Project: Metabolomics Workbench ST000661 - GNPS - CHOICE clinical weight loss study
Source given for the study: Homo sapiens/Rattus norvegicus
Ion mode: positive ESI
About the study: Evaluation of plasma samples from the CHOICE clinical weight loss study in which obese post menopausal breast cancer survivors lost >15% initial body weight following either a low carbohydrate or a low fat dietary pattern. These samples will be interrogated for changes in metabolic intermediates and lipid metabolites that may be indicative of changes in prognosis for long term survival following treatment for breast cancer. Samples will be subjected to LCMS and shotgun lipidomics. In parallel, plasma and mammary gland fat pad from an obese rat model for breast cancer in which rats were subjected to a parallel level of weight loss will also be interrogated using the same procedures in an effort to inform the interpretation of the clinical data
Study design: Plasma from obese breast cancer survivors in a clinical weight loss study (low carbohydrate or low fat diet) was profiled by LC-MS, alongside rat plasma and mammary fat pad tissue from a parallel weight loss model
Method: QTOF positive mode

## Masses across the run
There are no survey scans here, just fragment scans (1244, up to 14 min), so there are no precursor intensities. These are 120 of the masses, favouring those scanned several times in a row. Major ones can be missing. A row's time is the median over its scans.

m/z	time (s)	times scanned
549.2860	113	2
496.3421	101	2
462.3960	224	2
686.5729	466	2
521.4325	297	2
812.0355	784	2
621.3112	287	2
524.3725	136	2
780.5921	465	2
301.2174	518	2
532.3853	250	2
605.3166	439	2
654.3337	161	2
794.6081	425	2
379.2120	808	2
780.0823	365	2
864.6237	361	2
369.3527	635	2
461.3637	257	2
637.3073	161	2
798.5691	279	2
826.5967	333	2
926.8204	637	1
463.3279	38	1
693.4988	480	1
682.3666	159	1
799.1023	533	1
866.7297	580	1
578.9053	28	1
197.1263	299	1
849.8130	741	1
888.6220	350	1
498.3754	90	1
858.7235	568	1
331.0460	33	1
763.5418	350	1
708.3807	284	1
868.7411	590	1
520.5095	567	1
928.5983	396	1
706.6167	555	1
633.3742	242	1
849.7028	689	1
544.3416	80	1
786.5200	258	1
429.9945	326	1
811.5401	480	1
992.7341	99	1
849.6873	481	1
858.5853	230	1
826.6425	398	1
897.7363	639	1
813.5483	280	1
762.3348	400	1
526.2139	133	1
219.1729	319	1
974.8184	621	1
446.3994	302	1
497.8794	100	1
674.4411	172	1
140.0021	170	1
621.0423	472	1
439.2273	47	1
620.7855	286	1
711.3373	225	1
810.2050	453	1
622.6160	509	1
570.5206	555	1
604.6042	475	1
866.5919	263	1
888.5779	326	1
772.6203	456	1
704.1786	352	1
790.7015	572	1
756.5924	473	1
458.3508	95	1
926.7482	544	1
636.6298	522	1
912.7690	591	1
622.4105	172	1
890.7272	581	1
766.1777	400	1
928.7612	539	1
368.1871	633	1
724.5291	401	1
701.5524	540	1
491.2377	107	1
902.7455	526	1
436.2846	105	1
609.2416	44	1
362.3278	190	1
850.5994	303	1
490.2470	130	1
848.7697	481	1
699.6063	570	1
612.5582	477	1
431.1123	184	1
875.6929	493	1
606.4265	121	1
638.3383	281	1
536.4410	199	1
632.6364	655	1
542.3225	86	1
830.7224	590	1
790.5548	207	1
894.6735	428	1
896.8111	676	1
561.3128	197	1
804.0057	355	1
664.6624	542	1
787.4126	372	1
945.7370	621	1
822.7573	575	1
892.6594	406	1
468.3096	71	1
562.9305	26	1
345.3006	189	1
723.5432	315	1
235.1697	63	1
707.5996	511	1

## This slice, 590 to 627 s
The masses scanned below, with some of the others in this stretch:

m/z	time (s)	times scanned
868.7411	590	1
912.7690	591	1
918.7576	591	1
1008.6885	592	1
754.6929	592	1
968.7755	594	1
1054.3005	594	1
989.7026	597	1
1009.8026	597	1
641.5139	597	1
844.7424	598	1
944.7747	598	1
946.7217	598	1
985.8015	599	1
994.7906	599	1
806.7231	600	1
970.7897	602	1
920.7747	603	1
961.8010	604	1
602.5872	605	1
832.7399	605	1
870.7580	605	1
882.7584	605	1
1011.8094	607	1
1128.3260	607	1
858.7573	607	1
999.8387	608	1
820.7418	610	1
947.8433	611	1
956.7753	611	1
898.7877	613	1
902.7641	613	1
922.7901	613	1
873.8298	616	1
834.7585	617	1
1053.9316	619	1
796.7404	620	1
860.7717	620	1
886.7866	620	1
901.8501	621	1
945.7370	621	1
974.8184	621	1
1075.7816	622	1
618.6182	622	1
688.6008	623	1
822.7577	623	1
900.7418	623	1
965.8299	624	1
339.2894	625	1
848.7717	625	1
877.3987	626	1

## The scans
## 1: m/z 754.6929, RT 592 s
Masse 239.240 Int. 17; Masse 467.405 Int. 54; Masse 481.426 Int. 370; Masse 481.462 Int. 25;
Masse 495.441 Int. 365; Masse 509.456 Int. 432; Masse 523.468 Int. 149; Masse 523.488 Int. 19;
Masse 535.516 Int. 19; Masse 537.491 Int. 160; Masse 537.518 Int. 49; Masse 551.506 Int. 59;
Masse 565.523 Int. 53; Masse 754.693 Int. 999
triacylglycerol; TG 43:0; C46H88O6; [M+NH4]+.
Peaks: 754.693: C46H92NO6+ (precursor); 565.523: C36H69O4+; 551.506: C35H67O4+; 537.491: C34H65O4+; 509.456: C32H61O4+; 495.441: C31H59O4+; 481.462: C31H61O3+; 481.426: C30H57O4+

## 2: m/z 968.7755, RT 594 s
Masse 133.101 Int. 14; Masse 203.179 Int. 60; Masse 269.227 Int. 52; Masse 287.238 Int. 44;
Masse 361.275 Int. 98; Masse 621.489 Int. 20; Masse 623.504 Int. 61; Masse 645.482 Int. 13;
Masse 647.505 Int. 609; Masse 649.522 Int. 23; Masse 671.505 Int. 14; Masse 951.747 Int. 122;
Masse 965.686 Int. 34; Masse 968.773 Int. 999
Level 3: TG 60:12 | C63H98O6 | [M+NH4]+. Only the total of carbons and double bonds is known.
Peaks: 968.773: C63H102NO6+ (precursor); 951.747: C63H99O6+ (NH3 lost); 647.505: C43H67O4+; 623.504: C41H67O4+; 361.275: C23H37O3+; 287.238: C20H31O+; 269.227: C20H29+; 203.179: C15H23+

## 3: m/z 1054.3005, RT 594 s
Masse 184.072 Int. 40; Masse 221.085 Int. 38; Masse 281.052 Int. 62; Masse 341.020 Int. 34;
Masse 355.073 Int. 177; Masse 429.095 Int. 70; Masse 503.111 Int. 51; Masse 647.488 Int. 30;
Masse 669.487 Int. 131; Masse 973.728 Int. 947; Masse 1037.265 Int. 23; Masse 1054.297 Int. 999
Reads as siloxane background ion.

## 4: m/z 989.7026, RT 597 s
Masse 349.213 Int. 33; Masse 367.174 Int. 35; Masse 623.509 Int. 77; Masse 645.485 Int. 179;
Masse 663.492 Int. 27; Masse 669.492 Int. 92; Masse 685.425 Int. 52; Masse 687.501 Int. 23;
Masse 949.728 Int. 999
Comes out with scan 2, and the two masses fit one molecule, C63H98O6, as [M+NH4]+ there and [M+K]+ here. That would make the ion C63H98KO6+.
Peaks: 949.728: C63H97O6+ (HK lost); 685.425: C42H62KO5+; 669.492: C45H65O4+; 623.509: C41H67O4+

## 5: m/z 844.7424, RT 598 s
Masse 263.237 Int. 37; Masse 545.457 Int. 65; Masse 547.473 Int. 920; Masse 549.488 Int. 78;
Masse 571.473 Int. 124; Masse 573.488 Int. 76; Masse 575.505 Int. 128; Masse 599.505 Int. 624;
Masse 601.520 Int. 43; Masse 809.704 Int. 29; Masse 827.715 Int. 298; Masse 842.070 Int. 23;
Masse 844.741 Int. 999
[M+NH4]+ of TG 50:4, C53H94O6 (rule-based lipid annotation).
Peaks: 844.741: C53H98NO6+ (precursor); 827.715: C53H95O6+ (NH3 lost); 601.520: C39H69O4+; 599.505: C39H67O4+; 575.505: C37H67O4+; 573.488: C37H65O4+; 571.473: C37H63O4+; 549.488: C35H65O4+; 547.473: C35H63O4+; 545.457: C35H61O4+; 263.237: C18H31O+

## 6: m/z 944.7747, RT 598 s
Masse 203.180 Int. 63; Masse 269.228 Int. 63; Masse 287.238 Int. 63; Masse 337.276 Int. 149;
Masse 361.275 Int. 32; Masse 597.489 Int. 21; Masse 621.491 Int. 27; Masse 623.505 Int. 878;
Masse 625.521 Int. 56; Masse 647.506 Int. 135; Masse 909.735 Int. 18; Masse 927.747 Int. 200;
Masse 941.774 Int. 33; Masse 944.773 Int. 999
Lipid: TG 58:10 (C61H98O6, [M+NH4]+). Sum composition; the individual chains are not resolved.
Peaks: 944.773: C61H102NO6+ (precursor); 927.747: C61H99O6+ (NH3 lost); 647.506: C43H67O4+; 625.521: C41H69O4+; 623.505: C41H67O4+; 337.276: C21H37O3+; 287.238: C20H31O+; 269.228: C20H29+; 203.180: C15H23+

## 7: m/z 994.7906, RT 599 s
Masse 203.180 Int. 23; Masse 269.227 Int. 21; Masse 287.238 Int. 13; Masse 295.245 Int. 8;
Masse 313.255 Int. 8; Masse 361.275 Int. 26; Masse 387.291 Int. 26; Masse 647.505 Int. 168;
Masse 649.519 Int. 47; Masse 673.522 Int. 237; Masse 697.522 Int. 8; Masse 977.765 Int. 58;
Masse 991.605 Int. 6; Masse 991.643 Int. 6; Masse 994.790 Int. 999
triacylglycerol; TG 62:13; C65H100O6; [M+NH4]+.
Peaks: 994.790: C65H104NO6+ (precursor); 977.765: C65H101O6+ (NH3 lost); 673.522: C45H69O4+; 649.519: C43H69O4+; 647.505: C43H67O4+; 387.291: C25H39O3+; 361.275: C23H37O3+; 287.238: C20H31O+; 269.227: C20H29+; 203.180: C15H23+

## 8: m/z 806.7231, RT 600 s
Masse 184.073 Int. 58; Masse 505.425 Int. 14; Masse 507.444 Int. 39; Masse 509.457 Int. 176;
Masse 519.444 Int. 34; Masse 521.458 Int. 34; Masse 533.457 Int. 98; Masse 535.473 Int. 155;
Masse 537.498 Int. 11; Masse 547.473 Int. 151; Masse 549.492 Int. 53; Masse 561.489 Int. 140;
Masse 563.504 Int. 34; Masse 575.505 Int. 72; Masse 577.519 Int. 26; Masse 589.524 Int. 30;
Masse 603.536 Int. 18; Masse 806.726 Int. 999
Level 3: TG 47:2 | C50H92O6 | [M+NH4]+.
Peaks: 806.726: C50H96NO6+ (precursor); 603.536: C39H71O4+; 589.524: C38H69O4+; 577.519: C37H69O4+; 575.505: C37H67O4+; 563.504: C36H67O4+; 561.489: C36H65O4+; 549.492: C35H65O4+; 547.473: C35H63O4+; 535.473: C34H63O4+; 533.457: C34H61O4+; 521.458: C33H61O4+; 519.444: C33H59O4+; 509.457: C32H61O4+; 507.444: C32H59O4+; 505.425: C32H57O4+

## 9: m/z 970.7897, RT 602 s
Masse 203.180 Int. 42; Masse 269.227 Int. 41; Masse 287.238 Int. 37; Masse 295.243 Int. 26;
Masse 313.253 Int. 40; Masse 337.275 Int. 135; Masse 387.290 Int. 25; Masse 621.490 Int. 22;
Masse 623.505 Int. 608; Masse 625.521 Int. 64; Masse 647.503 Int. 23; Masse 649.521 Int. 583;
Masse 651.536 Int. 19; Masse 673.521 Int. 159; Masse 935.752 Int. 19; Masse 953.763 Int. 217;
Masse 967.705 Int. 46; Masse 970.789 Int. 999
[M+NH4]+ of TG 60:11, C63H100O6 (rule-based lipid annotation). Only the total of carbons and double bonds is known.
Peaks: 970.789: C63H104NO6+ (precursor); 953.763: C63H101O6+ (NH3 lost); 673.521: C45H69O4+; 649.521: C43H69O4+; 625.521: C41H69O4+; 623.505: C41H67O4+; 387.290: C25H39O3+; 337.275: C21H37O3+; 313.253: C22H33O+; 295.243: C22H31+; 287.238: C20H31O+; 269.227: C20H29+; 203.180: C15H23+

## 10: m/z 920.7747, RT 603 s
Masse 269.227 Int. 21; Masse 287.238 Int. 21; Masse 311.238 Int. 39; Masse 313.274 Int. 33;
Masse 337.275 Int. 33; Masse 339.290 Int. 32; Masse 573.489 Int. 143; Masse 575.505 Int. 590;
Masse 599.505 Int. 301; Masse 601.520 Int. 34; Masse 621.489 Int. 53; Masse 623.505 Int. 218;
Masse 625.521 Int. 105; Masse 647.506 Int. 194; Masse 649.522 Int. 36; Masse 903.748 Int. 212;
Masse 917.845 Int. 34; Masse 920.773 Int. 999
[M+NH4]+ of TG 56:8, C59H98O6 (rule-based lipid annotation).
Peaks: 920.773: C59H102NO6+ (precursor); 903.748: C59H99O6+ (NH3 lost); 649.522: C43H69O4+; 647.506: C43H67O4+; 625.521: C41H69O4+; 623.505: C41H67O4+; 621.489: C41H65O4+; 601.520: C39H69O4+; 599.505: C39H67O4+; 575.505: C37H67O4+; 573.489: C37H65O4+; 339.290: C21H39O3+; 337.275: C21H37O3+; 313.274: C19H37O3+; 311.238: C22H31O+

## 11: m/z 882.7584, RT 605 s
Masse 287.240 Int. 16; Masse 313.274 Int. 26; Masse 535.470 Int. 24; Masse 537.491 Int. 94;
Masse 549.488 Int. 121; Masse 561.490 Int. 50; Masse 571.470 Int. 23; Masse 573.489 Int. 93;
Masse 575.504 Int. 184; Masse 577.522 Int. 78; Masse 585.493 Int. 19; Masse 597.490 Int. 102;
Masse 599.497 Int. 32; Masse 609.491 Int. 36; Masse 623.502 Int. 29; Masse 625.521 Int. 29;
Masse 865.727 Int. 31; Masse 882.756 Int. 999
Level 3: TG 53:6 | C56H96O6 | [M+NH4]+. Only the total of carbons and double bonds is known.
Peaks: 882.756: C56H100NO6+ (precursor); 865.727: C56H97O6+ (NH3 lost); 625.521: C41H69O4+; 623.502: C41H67O4+; 609.491: C40H65O4+; 597.490: C39H65O4+; 577.522: C37H69O4+; 575.504: C37H67O4+; 573.489: C37H65O4+; 561.490: C36H65O4+; 549.488: C35H65O4+; 537.491: C34H65O4+; 313.274: C19H37O3+

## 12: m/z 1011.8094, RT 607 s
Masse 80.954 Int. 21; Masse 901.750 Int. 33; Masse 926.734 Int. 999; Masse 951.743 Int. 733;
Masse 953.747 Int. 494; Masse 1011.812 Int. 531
Tentative composition C65H107N2O6+. Another ion of the same compound would help confirm this.
Peaks: 1011.812: C65H107N2O6+ (precursor); 953.747: C62H99NO6+•; 951.743: C63H99O6+ (C2H8N2 lost); 926.734: C61H98O6+•

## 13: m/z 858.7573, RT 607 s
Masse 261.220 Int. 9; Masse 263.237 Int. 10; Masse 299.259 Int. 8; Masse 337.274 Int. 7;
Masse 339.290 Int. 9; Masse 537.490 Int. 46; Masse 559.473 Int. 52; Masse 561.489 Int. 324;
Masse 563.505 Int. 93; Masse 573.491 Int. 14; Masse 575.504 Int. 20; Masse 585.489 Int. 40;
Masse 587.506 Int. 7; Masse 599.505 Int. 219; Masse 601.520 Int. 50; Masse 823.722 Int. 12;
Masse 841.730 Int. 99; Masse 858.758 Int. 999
triacylglycerol; TG 51:4; C54H96O6; [M+NH4]+. Sum composition; the individual chains are not resolved.
Peaks: 858.758: C54H100NO6+ (precursor); 841.730: C54H97O6+ (NH3 lost); 601.520: C39H69O4+; 599.505: C39H67O4+; 585.489: C38H65O4+; 575.504: C37H67O4+; 573.491: C37H65O4+; 563.505: C36H67O4+; 561.489: C36H65O4+; 559.473: C36H63O4+; 537.490: C34H65O4+

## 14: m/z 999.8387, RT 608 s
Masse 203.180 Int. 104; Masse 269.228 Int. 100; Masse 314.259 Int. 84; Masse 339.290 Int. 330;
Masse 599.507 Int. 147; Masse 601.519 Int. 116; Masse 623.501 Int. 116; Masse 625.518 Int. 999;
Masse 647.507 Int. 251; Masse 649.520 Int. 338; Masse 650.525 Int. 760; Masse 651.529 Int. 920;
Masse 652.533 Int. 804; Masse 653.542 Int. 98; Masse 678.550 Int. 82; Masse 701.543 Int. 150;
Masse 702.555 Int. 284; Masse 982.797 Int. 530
Tentative composition C64H112NaO6+.
Peaks: 702.555: C45H75NaO4+•; 647.507: C43H67O4+; 623.501: C39H68NaO4+; 599.507: C39H67O4+; 339.290: C21H39O3+; 269.228: C20H29+; 203.180: C15H23+

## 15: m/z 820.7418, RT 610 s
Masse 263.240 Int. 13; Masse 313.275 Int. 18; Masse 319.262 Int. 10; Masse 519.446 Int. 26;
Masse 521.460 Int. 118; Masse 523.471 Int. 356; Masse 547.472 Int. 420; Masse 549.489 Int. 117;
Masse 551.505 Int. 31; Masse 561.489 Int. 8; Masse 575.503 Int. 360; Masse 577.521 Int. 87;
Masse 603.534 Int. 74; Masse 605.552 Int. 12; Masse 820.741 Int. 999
Level 3: TG 48:2 | C51H94O6 | [M+NH4]+. Sum composition; the individual chains are not resolved.
Peaks: 820.741: C51H98NO6+ (precursor); 603.534: C39H71O4+; 577.521: C37H69O4+; 575.503: C37H67O4+; 551.505: C35H67O4+; 549.489: C35H65O4+; 547.472: C35H63O4+; 523.471: C33H63O4+; 521.460: C33H61O4+; 313.275: C19H37O3+

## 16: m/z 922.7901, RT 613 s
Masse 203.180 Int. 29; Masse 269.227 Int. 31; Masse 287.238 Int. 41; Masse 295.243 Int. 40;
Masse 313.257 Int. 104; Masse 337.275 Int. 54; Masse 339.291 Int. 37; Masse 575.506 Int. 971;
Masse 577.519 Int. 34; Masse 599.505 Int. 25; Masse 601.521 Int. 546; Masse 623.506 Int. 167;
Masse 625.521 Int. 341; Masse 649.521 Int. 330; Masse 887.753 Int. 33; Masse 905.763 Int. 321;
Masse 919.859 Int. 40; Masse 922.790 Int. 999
Level 3: TG 56:7 | C59H100O6 | [M+NH4]+.
Peaks: 922.790: C59H104NO6+ (precursor); 905.763: C59H101O6+ (NH3 lost); 649.521: C43H69O4+; 625.521: C41H69O4+; 623.506: C41H67O4+; 601.521: C39H69O4+; 575.506: C37H67O4+; 337.275: C21H37O3+; 295.243: C22H31+; 287.238: C20H31O+

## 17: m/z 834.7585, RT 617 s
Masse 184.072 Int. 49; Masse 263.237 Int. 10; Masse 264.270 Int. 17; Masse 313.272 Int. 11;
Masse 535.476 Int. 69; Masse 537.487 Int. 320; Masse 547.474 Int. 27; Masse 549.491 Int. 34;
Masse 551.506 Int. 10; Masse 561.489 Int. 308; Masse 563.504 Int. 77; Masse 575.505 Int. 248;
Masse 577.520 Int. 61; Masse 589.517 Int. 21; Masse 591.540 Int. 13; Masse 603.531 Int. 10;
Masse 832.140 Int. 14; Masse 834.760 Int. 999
triacylglycerol; TG 49:2; C52H96O6; [M+NH4]+.
Peaks: 834.760: C52H100NO6+ (precursor); 591.540: C38H71O4+; 589.517: C38H69O4+; 577.520: C37H69O4+; 575.505: C37H67O4+; 563.504: C36H67O4+; 561.489: C36H65O4+; 549.491: C35H65O4+; 547.474: C35H63O4+; 537.487: C34H65O4+; 535.476: C34H63O4+; 264.270: C18H34N+

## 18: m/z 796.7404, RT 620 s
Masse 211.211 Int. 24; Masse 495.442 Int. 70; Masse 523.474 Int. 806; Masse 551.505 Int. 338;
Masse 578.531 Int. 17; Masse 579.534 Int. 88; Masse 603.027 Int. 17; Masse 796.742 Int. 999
Lipid: TG 46:0 (C49H94O6, [M+NH4]+). Only the total of carbons and double bonds is known.
Peaks: 796.742: C49H98NO6+ (precursor); 579.534: C37H71O4+; 551.505: C35H67O4+; 523.474: C33H63O4+; 495.442: C31H59O4+

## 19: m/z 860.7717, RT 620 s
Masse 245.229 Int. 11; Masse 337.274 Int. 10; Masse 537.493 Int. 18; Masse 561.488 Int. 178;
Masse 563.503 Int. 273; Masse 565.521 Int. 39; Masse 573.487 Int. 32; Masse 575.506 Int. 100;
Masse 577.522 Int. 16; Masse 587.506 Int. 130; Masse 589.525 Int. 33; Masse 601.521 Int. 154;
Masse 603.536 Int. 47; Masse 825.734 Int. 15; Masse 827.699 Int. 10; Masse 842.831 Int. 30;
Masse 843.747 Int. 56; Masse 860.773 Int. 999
Level 3: TG 51:3 | C54H98O6 | [M+NH4]+. Only the total of carbons and double bonds is known.
Peaks: 860.773: C54H102NO6+ (precursor); 843.747: C54H99O6+ (NH3 lost); 825.734: C54H97O5+ (H2O + NH3 lost); 603.536: C39H71O4+; 601.521: C39H69O4+; 587.506: C38H67O4+; 577.522: C37H69O4+; 575.506: C37H67O4+; 573.487: C37H65O4+; 565.521: C36H69O4+; 563.503: C36H67O4+; 561.488: C36H65O4+

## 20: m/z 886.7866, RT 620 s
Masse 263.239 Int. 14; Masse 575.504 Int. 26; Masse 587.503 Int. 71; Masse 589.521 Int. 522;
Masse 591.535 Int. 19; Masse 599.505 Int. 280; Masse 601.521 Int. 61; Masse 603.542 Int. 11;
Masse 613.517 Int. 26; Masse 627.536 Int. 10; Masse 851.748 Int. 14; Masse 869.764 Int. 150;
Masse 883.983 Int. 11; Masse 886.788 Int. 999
Lipid: TG 53:4 (C56H100O6, [M+NH4]+). Sum composition; the individual chains are not resolved.
Peaks: 886.788: C56H104NO6+ (precursor); 869.764: C56H101O6+ (NH3 lost); 601.521: C39H69O4+; 599.505: C39H67O4+; 589.521: C38H69O4+; 587.503: C38H67O4+; 575.504: C37H67O4+

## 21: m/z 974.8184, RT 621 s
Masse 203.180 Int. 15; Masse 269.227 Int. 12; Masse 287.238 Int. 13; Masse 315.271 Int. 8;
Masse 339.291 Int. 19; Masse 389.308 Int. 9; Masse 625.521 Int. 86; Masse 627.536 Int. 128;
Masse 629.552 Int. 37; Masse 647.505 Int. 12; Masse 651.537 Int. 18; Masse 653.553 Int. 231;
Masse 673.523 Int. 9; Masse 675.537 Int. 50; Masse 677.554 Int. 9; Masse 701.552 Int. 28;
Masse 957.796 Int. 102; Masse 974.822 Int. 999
triacylglycerol; TG 60:9; C63H104O6; [M+NH4]+.
Peaks: 974.822: C63H108NO6+ (precursor); 957.796: C63H105O6+ (NH3 lost); 701.552: C47H73O4+; 675.537: C45H71O4+; 653.553: C43H73O4+; 651.537: C43H71O4+; 647.505: C43H67O4+; 629.552: C41H73O4+; 627.536: C41H71O4+; 625.521: C41H69O4+; 339.291: C21H39O3+; 287.238: C20H31O+; 269.227: C20H29+; 203.180: C15H23+

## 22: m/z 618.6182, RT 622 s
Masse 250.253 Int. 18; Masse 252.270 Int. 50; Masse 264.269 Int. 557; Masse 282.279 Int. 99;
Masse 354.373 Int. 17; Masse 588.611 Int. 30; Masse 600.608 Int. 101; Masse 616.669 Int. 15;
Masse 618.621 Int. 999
Cer 18:1;O2/23:0, C41H81NO3, [M+H-H2O]+; ceramide by its class-specific fragments.
Peaks: 618.621: C41H80NO2+ (precursor); 600.608: C41H78NO+ (H2O lost); 588.611: C40H78NO+ (CH2O lost); 282.279: C18H36NO+; 264.269: C18H34N+; 252.270: C17H34N+

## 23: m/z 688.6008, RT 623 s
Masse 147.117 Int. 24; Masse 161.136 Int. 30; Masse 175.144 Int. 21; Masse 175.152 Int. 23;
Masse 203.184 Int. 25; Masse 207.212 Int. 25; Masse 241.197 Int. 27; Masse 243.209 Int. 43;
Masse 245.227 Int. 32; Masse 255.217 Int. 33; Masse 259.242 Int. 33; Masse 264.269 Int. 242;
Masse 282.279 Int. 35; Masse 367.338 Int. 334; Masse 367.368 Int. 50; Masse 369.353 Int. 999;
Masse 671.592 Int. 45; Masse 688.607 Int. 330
Tentative composition C47H78NO2+. This scan alone may not settle the call.
Peaks: 688.607: C47H78NO2+ (precursor); 369.353: C27H45+; 367.338: C27H43+; 264.269: C18H34N+

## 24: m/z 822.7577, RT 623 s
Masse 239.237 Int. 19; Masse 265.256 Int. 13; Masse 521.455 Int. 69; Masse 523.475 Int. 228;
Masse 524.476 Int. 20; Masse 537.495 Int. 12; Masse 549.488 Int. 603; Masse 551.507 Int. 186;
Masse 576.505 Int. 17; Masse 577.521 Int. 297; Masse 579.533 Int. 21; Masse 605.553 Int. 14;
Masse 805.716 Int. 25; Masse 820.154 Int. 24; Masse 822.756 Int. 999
Lipid: TG 48:1 (C51H96O6, [M+NH4]+).
Peaks: 822.756: C51H100NO6+ (precursor); 577.521: C37H69O4+; 551.507: C35H67O4+; 549.488: C35H65O4+; 523.475: C33H63O4+

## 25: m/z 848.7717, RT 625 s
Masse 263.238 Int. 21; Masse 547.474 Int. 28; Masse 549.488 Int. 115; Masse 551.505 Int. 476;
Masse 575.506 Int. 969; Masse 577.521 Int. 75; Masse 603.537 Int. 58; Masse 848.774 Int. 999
Level 3: TG 50:2 | C53H98O6 | [M+NH4]+. Only the total of carbons and double bonds is known.
Peaks: 848.774: C53H102NO6+ (precursor); 603.537: C39H71O4+; 577.521: C37H69O4+; 575.506: C37H67O4+; 551.505: C35H67O4+; 549.488: C35H65O4+

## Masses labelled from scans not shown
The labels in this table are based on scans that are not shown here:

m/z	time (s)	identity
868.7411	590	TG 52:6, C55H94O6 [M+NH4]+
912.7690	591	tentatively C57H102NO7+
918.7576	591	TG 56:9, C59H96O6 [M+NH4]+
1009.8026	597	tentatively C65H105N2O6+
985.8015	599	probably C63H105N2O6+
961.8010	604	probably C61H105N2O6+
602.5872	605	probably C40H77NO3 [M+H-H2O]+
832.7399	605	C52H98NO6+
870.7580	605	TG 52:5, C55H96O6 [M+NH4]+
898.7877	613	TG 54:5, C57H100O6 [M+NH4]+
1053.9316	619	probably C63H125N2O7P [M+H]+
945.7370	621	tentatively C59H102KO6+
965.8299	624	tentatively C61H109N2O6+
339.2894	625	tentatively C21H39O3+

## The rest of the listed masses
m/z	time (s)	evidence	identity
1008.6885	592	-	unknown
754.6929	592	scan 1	TG 43:0, C46H88O6 [M+NH4]+
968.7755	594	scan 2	TG 60:12, C63H98O6 [M+NH4]+
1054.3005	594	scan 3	probably a siloxane background ion
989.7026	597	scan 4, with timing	probably [M+K]+ of the molecule that gives 968.7755 (TG 60:12)
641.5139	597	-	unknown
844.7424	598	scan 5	TG 50:4, C53H94O6 [M+NH4]+
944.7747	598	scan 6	TG 58:10, C61H98O6 [M+NH4]+
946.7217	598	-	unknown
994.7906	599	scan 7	TG 62:13, C65H100O6 [M+NH4]+
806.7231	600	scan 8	TG 47:2, C50H92O6 [M+NH4]+
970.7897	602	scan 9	TG 60:11, C63H100O6 [M+NH4]+
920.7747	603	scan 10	TG 56:8, C59H98O6 [M+NH4]+
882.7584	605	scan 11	TG 53:6, C56H96O6 [M+NH4]+
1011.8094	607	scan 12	tentatively C65H107N2O6+
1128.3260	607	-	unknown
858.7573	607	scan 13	TG 51:4, C54H96O6 [M+NH4]+
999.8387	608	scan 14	tentatively C64H112NaO6+
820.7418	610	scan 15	TG 48:2, C51H94O6 [M+NH4]+
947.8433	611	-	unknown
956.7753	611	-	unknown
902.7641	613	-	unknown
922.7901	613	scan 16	TG 56:7, C59H100O6 [M+NH4]+
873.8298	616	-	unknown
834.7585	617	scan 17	TG 49:2, C52H96O6 [M+NH4]+
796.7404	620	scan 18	TG 46:0, C49H94O6 [M+NH4]+
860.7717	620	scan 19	TG 51:3, C54H98O6 [M+NH4]+
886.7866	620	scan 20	TG 53:4, C56H100O6 [M+NH4]+
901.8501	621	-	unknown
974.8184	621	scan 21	TG 60:9, C63H104O6 [M+NH4]+
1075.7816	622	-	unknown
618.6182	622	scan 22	Cer 18:1;O2/23:0, C41H81NO3 [M+H-H2O]+
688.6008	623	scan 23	tentatively C47H78NO2+
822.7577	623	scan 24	TG 48:1, C51H96O6 [M+NH4]+
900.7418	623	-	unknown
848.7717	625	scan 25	TG 50:2, C53H98O6 [M+NH4]+
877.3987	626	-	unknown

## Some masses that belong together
- At 594 s, 2 masses probably come from one molecule, TG 60:12 (C63H98O6): 968.7755 [M+NH4]+ and 989.7026 [M+K]+.